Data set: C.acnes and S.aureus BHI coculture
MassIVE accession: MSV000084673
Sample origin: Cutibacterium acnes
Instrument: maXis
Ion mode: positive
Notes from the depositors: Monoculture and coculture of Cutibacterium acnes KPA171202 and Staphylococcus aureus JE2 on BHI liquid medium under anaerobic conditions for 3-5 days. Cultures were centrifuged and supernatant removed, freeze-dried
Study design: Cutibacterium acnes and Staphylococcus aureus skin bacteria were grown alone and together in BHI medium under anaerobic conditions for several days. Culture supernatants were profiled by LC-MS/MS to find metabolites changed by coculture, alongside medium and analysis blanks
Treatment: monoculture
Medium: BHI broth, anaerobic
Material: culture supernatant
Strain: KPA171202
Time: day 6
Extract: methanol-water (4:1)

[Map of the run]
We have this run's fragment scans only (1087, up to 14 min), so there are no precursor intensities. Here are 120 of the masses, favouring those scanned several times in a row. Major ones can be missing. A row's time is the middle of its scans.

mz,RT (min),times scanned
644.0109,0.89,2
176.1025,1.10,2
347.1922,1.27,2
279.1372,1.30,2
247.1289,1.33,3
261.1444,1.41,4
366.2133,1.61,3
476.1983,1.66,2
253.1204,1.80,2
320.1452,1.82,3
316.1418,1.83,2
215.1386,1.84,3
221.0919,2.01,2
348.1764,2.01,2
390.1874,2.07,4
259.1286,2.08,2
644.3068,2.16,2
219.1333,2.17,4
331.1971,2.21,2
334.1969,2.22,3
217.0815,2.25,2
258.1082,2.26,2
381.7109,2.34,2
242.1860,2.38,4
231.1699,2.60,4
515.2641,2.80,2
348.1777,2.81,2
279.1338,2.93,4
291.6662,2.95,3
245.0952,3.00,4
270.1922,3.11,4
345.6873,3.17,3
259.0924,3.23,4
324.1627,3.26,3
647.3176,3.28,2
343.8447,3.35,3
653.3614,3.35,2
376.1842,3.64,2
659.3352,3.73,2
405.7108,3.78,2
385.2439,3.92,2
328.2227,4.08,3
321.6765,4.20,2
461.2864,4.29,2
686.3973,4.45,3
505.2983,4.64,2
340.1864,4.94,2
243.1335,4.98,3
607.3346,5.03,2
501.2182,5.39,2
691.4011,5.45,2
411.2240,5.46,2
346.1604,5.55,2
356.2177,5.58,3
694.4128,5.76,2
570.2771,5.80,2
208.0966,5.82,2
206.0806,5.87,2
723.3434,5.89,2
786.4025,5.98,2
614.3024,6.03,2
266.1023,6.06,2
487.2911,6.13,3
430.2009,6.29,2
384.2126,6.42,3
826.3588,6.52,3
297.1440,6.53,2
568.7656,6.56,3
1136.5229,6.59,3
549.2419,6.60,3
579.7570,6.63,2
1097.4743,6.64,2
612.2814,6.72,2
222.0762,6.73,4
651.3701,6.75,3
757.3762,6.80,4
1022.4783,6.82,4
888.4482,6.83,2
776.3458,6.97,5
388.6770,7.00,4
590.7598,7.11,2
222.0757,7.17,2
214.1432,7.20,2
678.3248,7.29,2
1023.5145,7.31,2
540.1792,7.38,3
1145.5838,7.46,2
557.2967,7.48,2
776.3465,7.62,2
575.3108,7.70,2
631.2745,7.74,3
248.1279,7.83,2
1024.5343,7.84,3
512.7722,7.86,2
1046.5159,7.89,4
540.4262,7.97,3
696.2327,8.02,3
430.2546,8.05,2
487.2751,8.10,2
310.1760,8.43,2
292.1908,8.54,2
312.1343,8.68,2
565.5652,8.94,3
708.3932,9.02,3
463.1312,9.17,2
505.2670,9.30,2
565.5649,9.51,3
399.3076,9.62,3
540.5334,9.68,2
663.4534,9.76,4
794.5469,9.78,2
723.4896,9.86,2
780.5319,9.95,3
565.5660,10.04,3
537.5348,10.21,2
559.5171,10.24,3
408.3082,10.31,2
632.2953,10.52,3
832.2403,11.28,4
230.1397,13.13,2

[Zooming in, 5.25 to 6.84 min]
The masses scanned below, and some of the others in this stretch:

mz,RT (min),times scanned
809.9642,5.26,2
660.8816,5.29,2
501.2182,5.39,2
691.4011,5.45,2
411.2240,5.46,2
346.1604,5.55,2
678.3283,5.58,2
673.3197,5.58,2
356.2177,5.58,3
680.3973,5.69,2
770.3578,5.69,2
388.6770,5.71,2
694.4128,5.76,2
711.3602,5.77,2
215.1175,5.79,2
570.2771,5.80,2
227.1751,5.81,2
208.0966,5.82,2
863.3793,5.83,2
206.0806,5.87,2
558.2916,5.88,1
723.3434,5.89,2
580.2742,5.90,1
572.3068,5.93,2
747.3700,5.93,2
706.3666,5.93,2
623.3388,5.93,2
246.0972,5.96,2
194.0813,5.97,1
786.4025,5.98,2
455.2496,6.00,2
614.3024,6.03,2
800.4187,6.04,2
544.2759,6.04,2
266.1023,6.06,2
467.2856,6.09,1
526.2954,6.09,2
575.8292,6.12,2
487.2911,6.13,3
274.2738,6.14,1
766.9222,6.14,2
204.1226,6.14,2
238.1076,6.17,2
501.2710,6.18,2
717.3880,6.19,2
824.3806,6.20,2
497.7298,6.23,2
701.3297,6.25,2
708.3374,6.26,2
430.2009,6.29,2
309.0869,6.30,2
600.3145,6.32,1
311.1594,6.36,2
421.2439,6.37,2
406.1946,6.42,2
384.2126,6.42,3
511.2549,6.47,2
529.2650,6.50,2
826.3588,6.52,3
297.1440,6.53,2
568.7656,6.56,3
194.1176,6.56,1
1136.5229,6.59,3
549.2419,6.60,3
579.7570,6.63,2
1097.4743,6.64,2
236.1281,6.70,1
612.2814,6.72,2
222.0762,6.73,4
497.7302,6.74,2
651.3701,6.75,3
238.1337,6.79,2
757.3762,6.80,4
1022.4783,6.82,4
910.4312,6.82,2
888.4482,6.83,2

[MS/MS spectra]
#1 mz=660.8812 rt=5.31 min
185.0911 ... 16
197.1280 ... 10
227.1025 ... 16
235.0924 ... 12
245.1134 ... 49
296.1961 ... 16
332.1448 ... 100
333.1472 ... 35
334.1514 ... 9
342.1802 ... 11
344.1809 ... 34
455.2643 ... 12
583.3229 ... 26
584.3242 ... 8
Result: No confident match or formula.

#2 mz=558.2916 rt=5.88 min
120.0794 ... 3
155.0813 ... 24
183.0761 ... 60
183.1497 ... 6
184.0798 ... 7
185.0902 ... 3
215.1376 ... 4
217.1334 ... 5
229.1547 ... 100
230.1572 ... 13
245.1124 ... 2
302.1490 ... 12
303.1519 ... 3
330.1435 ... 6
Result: C28H40N5O7+; most likely C28H39N5O7 as [M+H]+. No structure assigned. Estimated probability 0.76.
Peaks: m/z 155.0813 C7H11N2O2+; m/z 183.0761 C8H11N2O3+; m/z 215.1376 C10H19N2O3+; m/z 217.1334 C13H17N2O+; m/z 229.1547 C11H21N2O3+; m/z 302.1490 C16H20N3O3+; m/z 330.1435 C17H20N3O4+

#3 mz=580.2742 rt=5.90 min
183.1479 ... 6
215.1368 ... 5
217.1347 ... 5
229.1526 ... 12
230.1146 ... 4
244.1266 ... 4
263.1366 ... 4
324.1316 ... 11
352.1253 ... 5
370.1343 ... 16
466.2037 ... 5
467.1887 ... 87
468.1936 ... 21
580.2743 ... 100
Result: Appears at about the same time as scan 2, and the two masses fit one molecule, C28H39N5O7, as [M+H]+ there and [M+Na]+ here. So this ion is probably C28H39N5NaO7+.
Peaks: m/z 183.1479 C10H19N2O+; m/z 230.1146 C12H17NNaO2+; m/z 244.1266 C8H19N3NaO4+; m/z 352.1253 C17H19N3NaO4+; m/z 466.2037 C22H29N5NaO5+; m/z 580.2743 C28H39N5NaO7+ (precursor)
Candidates for C28H39N5O7 [M+Na]+, with the chance of each: CCC(C)C(NC(=O)C1CCCN1C(=O)C(Cc1ccccc1)NC(=O)C(C)NC(=O)C1CCC(=O)N1)C(=O)O (in silico): 0.15; CC(C)CC(NC(=O)C1CCCN1C(=O)C(Cc1ccccc1)NC(=O)C(C)NC(=O)C1CCC(=O)N1)C(=O)O (in silico): 0.06; something else: 0.79

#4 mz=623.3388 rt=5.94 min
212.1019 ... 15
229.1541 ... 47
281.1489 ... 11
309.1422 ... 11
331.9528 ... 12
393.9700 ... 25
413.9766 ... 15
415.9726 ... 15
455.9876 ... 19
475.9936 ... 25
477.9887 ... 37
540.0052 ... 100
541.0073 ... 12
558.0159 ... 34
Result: Best ion formula, uncertain: C29H47N6O9+. The call may need more than this one scan.

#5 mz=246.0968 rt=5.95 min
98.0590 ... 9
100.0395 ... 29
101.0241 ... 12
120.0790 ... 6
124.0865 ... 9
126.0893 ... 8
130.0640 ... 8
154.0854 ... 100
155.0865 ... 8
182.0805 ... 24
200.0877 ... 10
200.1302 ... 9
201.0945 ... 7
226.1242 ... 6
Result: Formula candidates: C10H16NO6+, score 0.95. Top candidate: [M+H]+ of C10H15NO6. If C10H16NO6+: peaks explained: 182.0805 C9H12NO3+, 154.0854 C8H12NO2+, 130.0640 C9H8N+, 100.0395 C4H6NO2+, 98.0590 C5H8NO+. Precursor loses CH2O2 + H2O to 182.0805, C6H10O4 to 100.0395.

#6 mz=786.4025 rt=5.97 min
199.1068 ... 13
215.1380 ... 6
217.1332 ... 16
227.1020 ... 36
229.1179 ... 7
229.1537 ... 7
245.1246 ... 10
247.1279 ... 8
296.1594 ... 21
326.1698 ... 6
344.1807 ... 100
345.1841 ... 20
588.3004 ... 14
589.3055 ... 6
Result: C38H56N7O11+; most likely C38H55N7O11 as [M+H]+. No structure assigned. Estimated probability 0.80.
Peaks: m/z 199.1068 C9H15N2O3+; m/z 215.1380 C10H19N2O3+; m/z 217.1332 C13H17N2O+; m/z 229.1537 C11H21N2O3+; m/z 247.1279 C10H19N2O5+; m/z 588.3004 C29H42N5O8+

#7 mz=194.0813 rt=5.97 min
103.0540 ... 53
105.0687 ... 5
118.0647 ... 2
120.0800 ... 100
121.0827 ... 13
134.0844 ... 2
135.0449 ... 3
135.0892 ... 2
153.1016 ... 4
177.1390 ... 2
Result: [M+H]+ of C10H11NO3; best candidate, uncertain: N-Formyl-phenylalanine, O=CNC(Cc1ccccc1)C(=O)O. Estimated probability 0.68.
Peaks: m/z 103.0540 C8H7+ (C2H5NO3 lost); m/z 105.0687 C8H9+ (C2H3NO3 lost); m/z 120.0800 C8H10N+ (C2H2O3 lost)
Candidates for C10H11NO3 [M+H]+, with the chance of each: N-Formyl-phenylalanine, O=CNC(Cc1ccccc1)C(=O)O: 0.68; (2-formamido-1-phenylethyl) formate, O=CNCC(OC=O)c1ccccc1: 0.03; something else: 0.29

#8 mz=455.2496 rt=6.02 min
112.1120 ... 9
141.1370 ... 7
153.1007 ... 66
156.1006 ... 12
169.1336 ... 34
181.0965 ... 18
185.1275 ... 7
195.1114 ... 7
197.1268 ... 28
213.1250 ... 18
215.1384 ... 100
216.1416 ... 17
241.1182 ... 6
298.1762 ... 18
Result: Best ion formula, uncertain: C21H35N4O7+. Estimated probability 0.66.
Peaks: m/z 112.1120 C7H14N+; m/z 141.1370 C8H17N2+; m/z 153.1007 C8H13N2O+; m/z 156.1006 C8H14NO2+; m/z 169.1336 C9H17N2O+; m/z 181.0965 C9H13N2O2+; m/z 185.1275 C9H17N2O2+; m/z 195.1114 C10H15N2O2+; m/z 197.1268 C10H17N2O2+; m/z 213.1250 C13H15N3+•; m/z 215.1384 C10H19N2O3+; m/z 241.1182 C11H17N2O4+; m/z 298.1762 C16H26O5+•

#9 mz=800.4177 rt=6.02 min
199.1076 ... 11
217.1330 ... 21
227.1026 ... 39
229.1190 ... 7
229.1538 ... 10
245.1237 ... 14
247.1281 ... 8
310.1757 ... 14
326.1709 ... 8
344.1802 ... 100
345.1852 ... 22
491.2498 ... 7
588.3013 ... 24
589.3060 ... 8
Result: C39H58N7O11+; most likely C39H57N7O11 as [M+H]+. No structure assigned. Estimated probability 0.82.
Peaks: m/z 199.1076 C9H15N2O3+; m/z 217.1330 C13H17N2O+; m/z 229.1190 C11H13N6+; m/z 229.1538 C11H21N2O3+; m/z 245.1237 C9H17N4O4+; m/z 588.3013 C29H42N5O8+

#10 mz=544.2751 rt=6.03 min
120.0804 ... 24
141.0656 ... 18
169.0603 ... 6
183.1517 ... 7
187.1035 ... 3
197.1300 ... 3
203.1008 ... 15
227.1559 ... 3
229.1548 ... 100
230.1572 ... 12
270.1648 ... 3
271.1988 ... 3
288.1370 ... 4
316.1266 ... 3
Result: C27H38N5O7+; most likely C27H37N5O7 as [M+H]+. No structure assigned.

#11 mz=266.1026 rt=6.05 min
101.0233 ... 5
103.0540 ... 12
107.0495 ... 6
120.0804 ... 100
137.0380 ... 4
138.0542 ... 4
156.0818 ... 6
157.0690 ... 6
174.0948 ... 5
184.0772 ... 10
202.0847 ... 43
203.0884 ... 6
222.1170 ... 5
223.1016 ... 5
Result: [M+H]+ of C13H15NO5; best candidate, uncertain: N-succinyl-phenylalanine, O=C(O)CCC(=O)NC(Cc1ccccc1)C(=O)O. Estimated probability 0.67.
Peaks: m/z 101.0233 C4H5O3+; m/z 103.0540 C8H7+; m/z 107.0495 C7H7O+; m/z 120.0804 C8H10N+; m/z 202.0847 C12H12NO2+ (CH2O2 + H2O lost)
Candidates for C13H15NO5 [M+H]+, with the chance of each: N-succinyl-phenylalanine, O=C(O)CCC(=O)NC(Cc1ccccc1)C(=O)O: 0.67; something else: 0.33

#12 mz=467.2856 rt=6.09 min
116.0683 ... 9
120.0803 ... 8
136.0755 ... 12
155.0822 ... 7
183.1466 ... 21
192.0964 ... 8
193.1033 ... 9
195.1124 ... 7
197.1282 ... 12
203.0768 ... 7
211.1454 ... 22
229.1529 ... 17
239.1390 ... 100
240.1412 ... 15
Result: Fragments with one fitting formula: 136.0755 C8H10NO+, 120.0803 C8H10N+.

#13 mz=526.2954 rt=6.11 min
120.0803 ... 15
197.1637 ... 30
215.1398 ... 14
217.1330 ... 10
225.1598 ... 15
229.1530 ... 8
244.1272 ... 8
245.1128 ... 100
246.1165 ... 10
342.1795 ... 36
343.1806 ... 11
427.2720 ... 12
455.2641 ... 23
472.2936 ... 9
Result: Fragments with one fitting formula: 120.0803 C8H10N+.

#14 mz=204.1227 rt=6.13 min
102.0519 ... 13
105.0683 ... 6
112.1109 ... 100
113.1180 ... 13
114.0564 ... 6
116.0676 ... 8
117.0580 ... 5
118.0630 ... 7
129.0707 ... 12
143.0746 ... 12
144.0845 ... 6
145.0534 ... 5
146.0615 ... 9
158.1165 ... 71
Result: Ion formula C9H18NO4+; adduct and structure open. Estimated probability 0.98. Class: Carboxylic acids and derivatives. This scan alone may not settle the call.
Peaks: m/z 112.1109 C7H14N+ (C2H4O4 lost); m/z 158.1165 C8H16NO2+ (CH2O2 lost)

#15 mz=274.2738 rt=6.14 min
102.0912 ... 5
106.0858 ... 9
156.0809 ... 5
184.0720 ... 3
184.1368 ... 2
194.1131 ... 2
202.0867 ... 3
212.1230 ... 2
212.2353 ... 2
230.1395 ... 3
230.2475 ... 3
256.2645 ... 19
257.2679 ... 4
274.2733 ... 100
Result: Ion formula C16H36NO2+; adduct and structure open.

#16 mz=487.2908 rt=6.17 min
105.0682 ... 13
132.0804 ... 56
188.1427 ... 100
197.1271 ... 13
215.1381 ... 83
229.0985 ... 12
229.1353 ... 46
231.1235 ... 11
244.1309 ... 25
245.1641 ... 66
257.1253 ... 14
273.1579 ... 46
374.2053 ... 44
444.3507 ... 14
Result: C26H39N4O5+; most likely C26H38N4O5 as [M+H]+. No structure assigned. This scan alone may not settle the call. Estimated probability 0.73.
Peaks: m/z 132.0804 C9H10N+; m/z 188.1427 C13H18N+; m/z 197.1271 C10H17N2O2+; m/z 215.1381 C10H19N2O3+; m/z 231.1235 C12H15N4O+; m/z 244.1309 C13H16N4O+•; m/z 245.1641 C15H21N2O+; m/z 257.1253 C12H19NO5+•; m/z 273.1579 C16H21N2O2+; m/z 374.2053 C20H28N3O4+

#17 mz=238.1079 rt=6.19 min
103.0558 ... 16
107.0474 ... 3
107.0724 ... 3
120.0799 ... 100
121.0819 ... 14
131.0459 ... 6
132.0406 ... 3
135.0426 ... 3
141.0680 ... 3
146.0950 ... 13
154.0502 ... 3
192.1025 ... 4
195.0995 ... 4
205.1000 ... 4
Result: Formula candidates: C12H16NO4+, score 0.39. Fragments with one fitting formula: 146.0950 C10H12N+, 120.0799 C8H10N+. Possible markers: 120.0799 (phenylalanine immonium).

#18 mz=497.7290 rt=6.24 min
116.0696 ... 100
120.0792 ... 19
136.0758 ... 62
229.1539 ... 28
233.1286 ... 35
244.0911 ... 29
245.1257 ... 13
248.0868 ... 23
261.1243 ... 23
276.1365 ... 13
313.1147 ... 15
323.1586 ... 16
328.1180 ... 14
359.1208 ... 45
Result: Fragments with one fitting formula: 136.0758 C8H10NO+, 116.0696 C5H10NO2+. Possible markers: 136.0758 (tyrosine immonium).

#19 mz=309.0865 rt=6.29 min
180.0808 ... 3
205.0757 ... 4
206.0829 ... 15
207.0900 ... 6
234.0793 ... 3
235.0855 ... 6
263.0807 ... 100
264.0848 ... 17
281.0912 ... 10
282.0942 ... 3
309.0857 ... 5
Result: [M+H]+ of C17H12N2O4, probably Flazin, O=C(O)c1cc2c([nH]c3ccccc32)c(-c2ccc(CO)o2)n1. Estimated probability 0.81.
Peaks: m/z 206.0829 C14H10N2+•; m/z 207.0900 C14H11N2+; m/z 235.0855 C15H11N2O+ (C2H2O3 lost); m/z 263.0807 C16H11N2O2+ (CH2O2 lost); m/z 281.0912 C16H13N2O3+ (CO lost); m/z 309.0857 C17H13N2O4+ (precursor)
Candidates for C17H12N2O4 [M+H]+, with the chance of each: Flazin, O=C(O)c1cc2c([nH]c3ccccc32)c(-c2ccc(CO)o2)n1: 0.81; something else: 0.19

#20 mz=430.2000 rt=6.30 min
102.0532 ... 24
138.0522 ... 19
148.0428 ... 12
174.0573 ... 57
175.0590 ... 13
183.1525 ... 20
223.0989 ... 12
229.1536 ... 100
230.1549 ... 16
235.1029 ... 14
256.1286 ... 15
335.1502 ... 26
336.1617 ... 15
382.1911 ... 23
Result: Best ion formula, uncertain: C19H32N3O6S+. Estimated probability 0.54.
Peaks: m/z 148.0428 C5H10NO2S+; m/z 174.0573 C7H12NO2S+; m/z 223.0989 C9H19O4S+; m/z 229.1536 C11H21N2O3+; m/z 256.1286 C11H18N3O4+; m/z 335.1502 C15H27O6S+ (C4H5N3 lost); m/z 336.1617 C18H26NO3S+ (CH6N2O3 lost)

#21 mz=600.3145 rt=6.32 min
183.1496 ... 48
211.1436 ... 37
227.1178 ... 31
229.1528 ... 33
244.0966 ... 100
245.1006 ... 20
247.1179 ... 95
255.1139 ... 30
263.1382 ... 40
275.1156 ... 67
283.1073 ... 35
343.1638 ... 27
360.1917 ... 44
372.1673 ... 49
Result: Best ion formula, uncertain: C29H42N7O7+. Estimated probability 0.51.
Peaks: m/z 211.1436 C11H19N2O2+; m/z 227.1178 C14H15N2O+; m/z 229.1528 C11H21N2O3+; m/z 244.0966 C14H14NO3+; m/z 247.1179 C12H15N4O2+; m/z 263.1382 C14H19N2O3+; m/z 283.1073 C16H15N2O3+; m/z 343.1638 C19H23N2O4+; m/z 372.1673 C20H24N2O5+•

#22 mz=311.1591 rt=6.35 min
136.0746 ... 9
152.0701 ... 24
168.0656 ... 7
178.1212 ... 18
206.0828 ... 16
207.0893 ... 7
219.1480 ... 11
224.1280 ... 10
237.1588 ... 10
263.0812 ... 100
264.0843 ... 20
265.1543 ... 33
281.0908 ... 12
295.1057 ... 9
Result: Precursor loses C2H2O3 to 237.1588. Fragments with one fitting formula: 152.0701 C8H10NO2+.

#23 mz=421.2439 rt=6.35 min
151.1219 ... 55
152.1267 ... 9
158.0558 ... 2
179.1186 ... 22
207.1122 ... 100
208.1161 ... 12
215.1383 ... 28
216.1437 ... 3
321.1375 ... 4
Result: C21H33N4O5+; most likely C21H32N4O5 as [M+H]+. No structure assigned. Estimated probability 0.82.
Peaks: m/z 151.1219 C9H15N2+; m/z 207.1122 C11H15N2O2+; m/z 215.1383 C10H19N2O3+

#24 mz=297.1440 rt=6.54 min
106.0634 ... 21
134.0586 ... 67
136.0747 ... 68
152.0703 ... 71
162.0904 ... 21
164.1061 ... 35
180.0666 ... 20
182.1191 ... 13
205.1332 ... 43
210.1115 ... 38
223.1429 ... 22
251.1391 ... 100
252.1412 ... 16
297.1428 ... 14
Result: C14H21N2O5+; most likely C14H20N2O5 as [M+H]+. No structure assigned. Estimated probability 0.95.
Peaks: m/z 134.0586 C8H8NO+; m/z 136.0747 C8H10NO+; m/z 152.0703 C8H10NO2+; m/z 162.0904 C10H12NO+; m/z 164.1061 C10H14NO+; m/z 180.0666 C12H8N2+•; m/z 205.1332 C12H17N2O+ (C2H4O4 lost); m/z 210.1115 C11H16NO3+ (C3H5NO2 lost); m/z 223.1429 C12H19N2O2+ (C2H2O3 lost); m/z 297.1428 C14H21N2O5+ (precursor)

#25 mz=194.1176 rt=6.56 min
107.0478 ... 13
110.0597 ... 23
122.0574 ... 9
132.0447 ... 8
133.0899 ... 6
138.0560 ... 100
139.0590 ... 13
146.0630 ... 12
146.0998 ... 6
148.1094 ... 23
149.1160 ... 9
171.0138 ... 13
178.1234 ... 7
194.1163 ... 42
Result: C11H16NO2+; most likely C11H15NO2 as [M+H]+. No structure assigned.

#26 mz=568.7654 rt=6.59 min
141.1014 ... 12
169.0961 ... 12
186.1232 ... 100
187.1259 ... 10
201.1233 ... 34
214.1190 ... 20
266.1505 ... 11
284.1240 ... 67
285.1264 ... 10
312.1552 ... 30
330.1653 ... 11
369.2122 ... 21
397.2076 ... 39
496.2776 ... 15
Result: Fragments with one fitting formula: 141.1014 C7H13N2O+.

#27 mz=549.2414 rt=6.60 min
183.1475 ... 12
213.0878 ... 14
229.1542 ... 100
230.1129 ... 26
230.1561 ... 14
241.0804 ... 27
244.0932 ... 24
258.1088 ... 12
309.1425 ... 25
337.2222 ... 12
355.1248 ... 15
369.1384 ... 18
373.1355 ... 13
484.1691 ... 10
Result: Unassigned.

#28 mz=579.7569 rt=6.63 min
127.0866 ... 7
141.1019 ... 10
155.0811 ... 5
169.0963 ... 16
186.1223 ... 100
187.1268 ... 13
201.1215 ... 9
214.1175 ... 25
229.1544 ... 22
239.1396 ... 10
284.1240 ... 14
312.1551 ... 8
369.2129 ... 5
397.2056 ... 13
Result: Fragments with one fitting formula: 169.0963 C8H13N2O2+, 155.0811 C7H11N2O2+, 141.1019 C7H13N2O+, 127.0866 C6H11N2O+.

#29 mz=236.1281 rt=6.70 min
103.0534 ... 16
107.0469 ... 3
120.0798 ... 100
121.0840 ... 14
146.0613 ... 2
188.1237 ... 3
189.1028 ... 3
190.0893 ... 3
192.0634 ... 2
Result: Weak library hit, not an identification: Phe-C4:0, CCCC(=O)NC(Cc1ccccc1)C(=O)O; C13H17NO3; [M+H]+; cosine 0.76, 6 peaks. Formula candidates: C13H18NO3+, score 0.69. Top candidate: [M+H]+ of C13H17NO3. If C13H18NO3+: fragment formulas: 120.0798 C8H10N+, 103.0534 C8H7+.

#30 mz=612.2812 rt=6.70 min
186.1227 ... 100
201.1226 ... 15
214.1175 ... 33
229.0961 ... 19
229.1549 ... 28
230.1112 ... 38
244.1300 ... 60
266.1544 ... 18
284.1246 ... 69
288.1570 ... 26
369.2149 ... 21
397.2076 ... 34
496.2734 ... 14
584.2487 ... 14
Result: Precursor loses C2H4 to 584.2487.

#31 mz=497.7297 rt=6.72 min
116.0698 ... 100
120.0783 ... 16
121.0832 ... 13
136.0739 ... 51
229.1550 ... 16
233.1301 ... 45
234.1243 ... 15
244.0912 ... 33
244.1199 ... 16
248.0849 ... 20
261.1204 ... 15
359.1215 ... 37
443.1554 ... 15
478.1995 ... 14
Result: Fragments with one fitting formula: 116.0698 C5H10NO2+.

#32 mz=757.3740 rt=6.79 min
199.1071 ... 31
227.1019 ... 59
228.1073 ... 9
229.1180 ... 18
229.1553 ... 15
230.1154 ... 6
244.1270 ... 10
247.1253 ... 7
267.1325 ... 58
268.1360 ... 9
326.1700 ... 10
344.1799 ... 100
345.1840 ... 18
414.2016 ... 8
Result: Best ion formula, uncertain: C37H53N6O11+. Estimated probability 0.78.
Peaks: m/z 199.1071 C9H15N2O3+; m/z 229.1553 C14H19N3+•; m/z 267.1325 C13H19N2O4+; m/z 326.1700 C15H24N3O5+; m/z 344.1799 C15H26N3O6+; m/z 414.2016 C22H28N3O5+

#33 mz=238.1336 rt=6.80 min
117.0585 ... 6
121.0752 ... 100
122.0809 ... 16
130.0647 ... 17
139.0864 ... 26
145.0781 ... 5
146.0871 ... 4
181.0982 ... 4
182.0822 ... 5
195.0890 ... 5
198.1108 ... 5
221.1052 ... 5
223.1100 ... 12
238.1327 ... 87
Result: Best ion formula, uncertain: C15H16N3+. This scan alone may not settle the call. Estimated probability 0.72.
Peaks: m/z 121.0752 C7H9N2+; m/z 130.0647 C9H8N+; m/z 223.1100 C14H13N3+•; m/z 238.1327 C15H16N3+ (precursor)
Candidates for C15H15N3 [M+H]+, with the chance of each: 2,7-dimethylacridine-3,6-diamine, Cc1cc2cc3cc(C)c(N)cc3nc2cc1N: 0.15; something else: 0.85

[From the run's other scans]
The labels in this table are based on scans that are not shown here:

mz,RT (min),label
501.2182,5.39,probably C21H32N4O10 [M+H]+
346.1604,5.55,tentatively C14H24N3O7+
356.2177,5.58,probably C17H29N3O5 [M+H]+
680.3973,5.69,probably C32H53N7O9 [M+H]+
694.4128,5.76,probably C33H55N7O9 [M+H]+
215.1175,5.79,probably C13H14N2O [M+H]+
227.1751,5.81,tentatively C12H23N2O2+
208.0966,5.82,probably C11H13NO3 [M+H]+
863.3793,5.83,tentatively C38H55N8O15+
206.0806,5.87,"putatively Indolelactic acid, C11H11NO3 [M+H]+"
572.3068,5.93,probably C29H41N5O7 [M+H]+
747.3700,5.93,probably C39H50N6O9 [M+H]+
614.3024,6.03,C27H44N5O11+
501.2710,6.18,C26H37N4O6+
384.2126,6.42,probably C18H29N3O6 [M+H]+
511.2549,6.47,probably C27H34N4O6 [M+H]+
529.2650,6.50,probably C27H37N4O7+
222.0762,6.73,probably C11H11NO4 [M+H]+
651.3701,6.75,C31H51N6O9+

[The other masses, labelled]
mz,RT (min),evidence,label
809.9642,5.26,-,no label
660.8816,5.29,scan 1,no label
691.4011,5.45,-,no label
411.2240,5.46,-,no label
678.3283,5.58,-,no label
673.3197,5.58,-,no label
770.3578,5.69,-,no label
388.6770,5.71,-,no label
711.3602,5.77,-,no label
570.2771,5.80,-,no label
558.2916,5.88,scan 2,probably C28H39N5O7 [M+H]+
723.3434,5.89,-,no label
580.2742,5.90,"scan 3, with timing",probably [M+Na]+ of the molecule that gives 558.2916 (C28H39N5O7)
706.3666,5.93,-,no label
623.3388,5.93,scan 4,tentatively C29H47N6O9+
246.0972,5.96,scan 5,no label
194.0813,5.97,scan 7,"tentatively N-Formyl-phenylalanine, C10H11NO3 [M+H]+"
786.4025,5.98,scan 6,probably C38H55N7O11 [M+H]+
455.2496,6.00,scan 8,tentatively C21H35N4O7+
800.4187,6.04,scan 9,probably C39H57N7O11 [M+H]+
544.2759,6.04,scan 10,probably C27H37N5O7 [M+H]+
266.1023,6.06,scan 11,"tentatively N-succinyl-phenylalanine, C13H15NO5 [M+H]+"
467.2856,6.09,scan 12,no label
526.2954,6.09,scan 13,no label
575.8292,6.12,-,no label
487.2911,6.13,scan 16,probably C26H38N4O5 [M+H]+
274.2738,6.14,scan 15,probably C16H36NO2+
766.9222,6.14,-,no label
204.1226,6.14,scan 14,probably C9H18NO4+
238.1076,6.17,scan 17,no label
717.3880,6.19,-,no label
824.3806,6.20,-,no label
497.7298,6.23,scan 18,no label
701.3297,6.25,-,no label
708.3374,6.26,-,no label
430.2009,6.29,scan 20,tentatively C19H32N3O6S+
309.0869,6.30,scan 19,"likely Flazin, C17H12N2O4 [M+H]+"
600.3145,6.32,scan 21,tentatively C29H42N7O7+
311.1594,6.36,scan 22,no label
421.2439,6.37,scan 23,probably C21H32N4O5 [M+H]+
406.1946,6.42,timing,probably [M+Na]+ of the molecule that gives 384.2126 (C18H29N3O6)
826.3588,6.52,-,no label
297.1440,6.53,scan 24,probably C14H20N2O5 [M+H]+
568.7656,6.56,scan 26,no label
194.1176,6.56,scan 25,probably C11H15NO2 [M+H]+
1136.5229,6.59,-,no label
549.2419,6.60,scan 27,no label
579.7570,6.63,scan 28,no label
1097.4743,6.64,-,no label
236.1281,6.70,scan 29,no label
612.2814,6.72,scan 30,no label
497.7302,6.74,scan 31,no label
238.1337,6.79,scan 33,tentatively C15H16N3+
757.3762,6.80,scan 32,tentatively C37H53N6O11+
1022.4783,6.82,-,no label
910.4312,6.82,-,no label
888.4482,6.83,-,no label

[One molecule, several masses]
- At 5.88 min, 2 masses probably come from one molecule, C28H39N5O7: 558.2916 [M+H]+ and 580.2742 [M+Na]+.
- At 6.42 min, 2 masses probably come from one molecule, C18H29N3O6: 384.2126 [M+H]+ and 406.1946 [M+Na]+.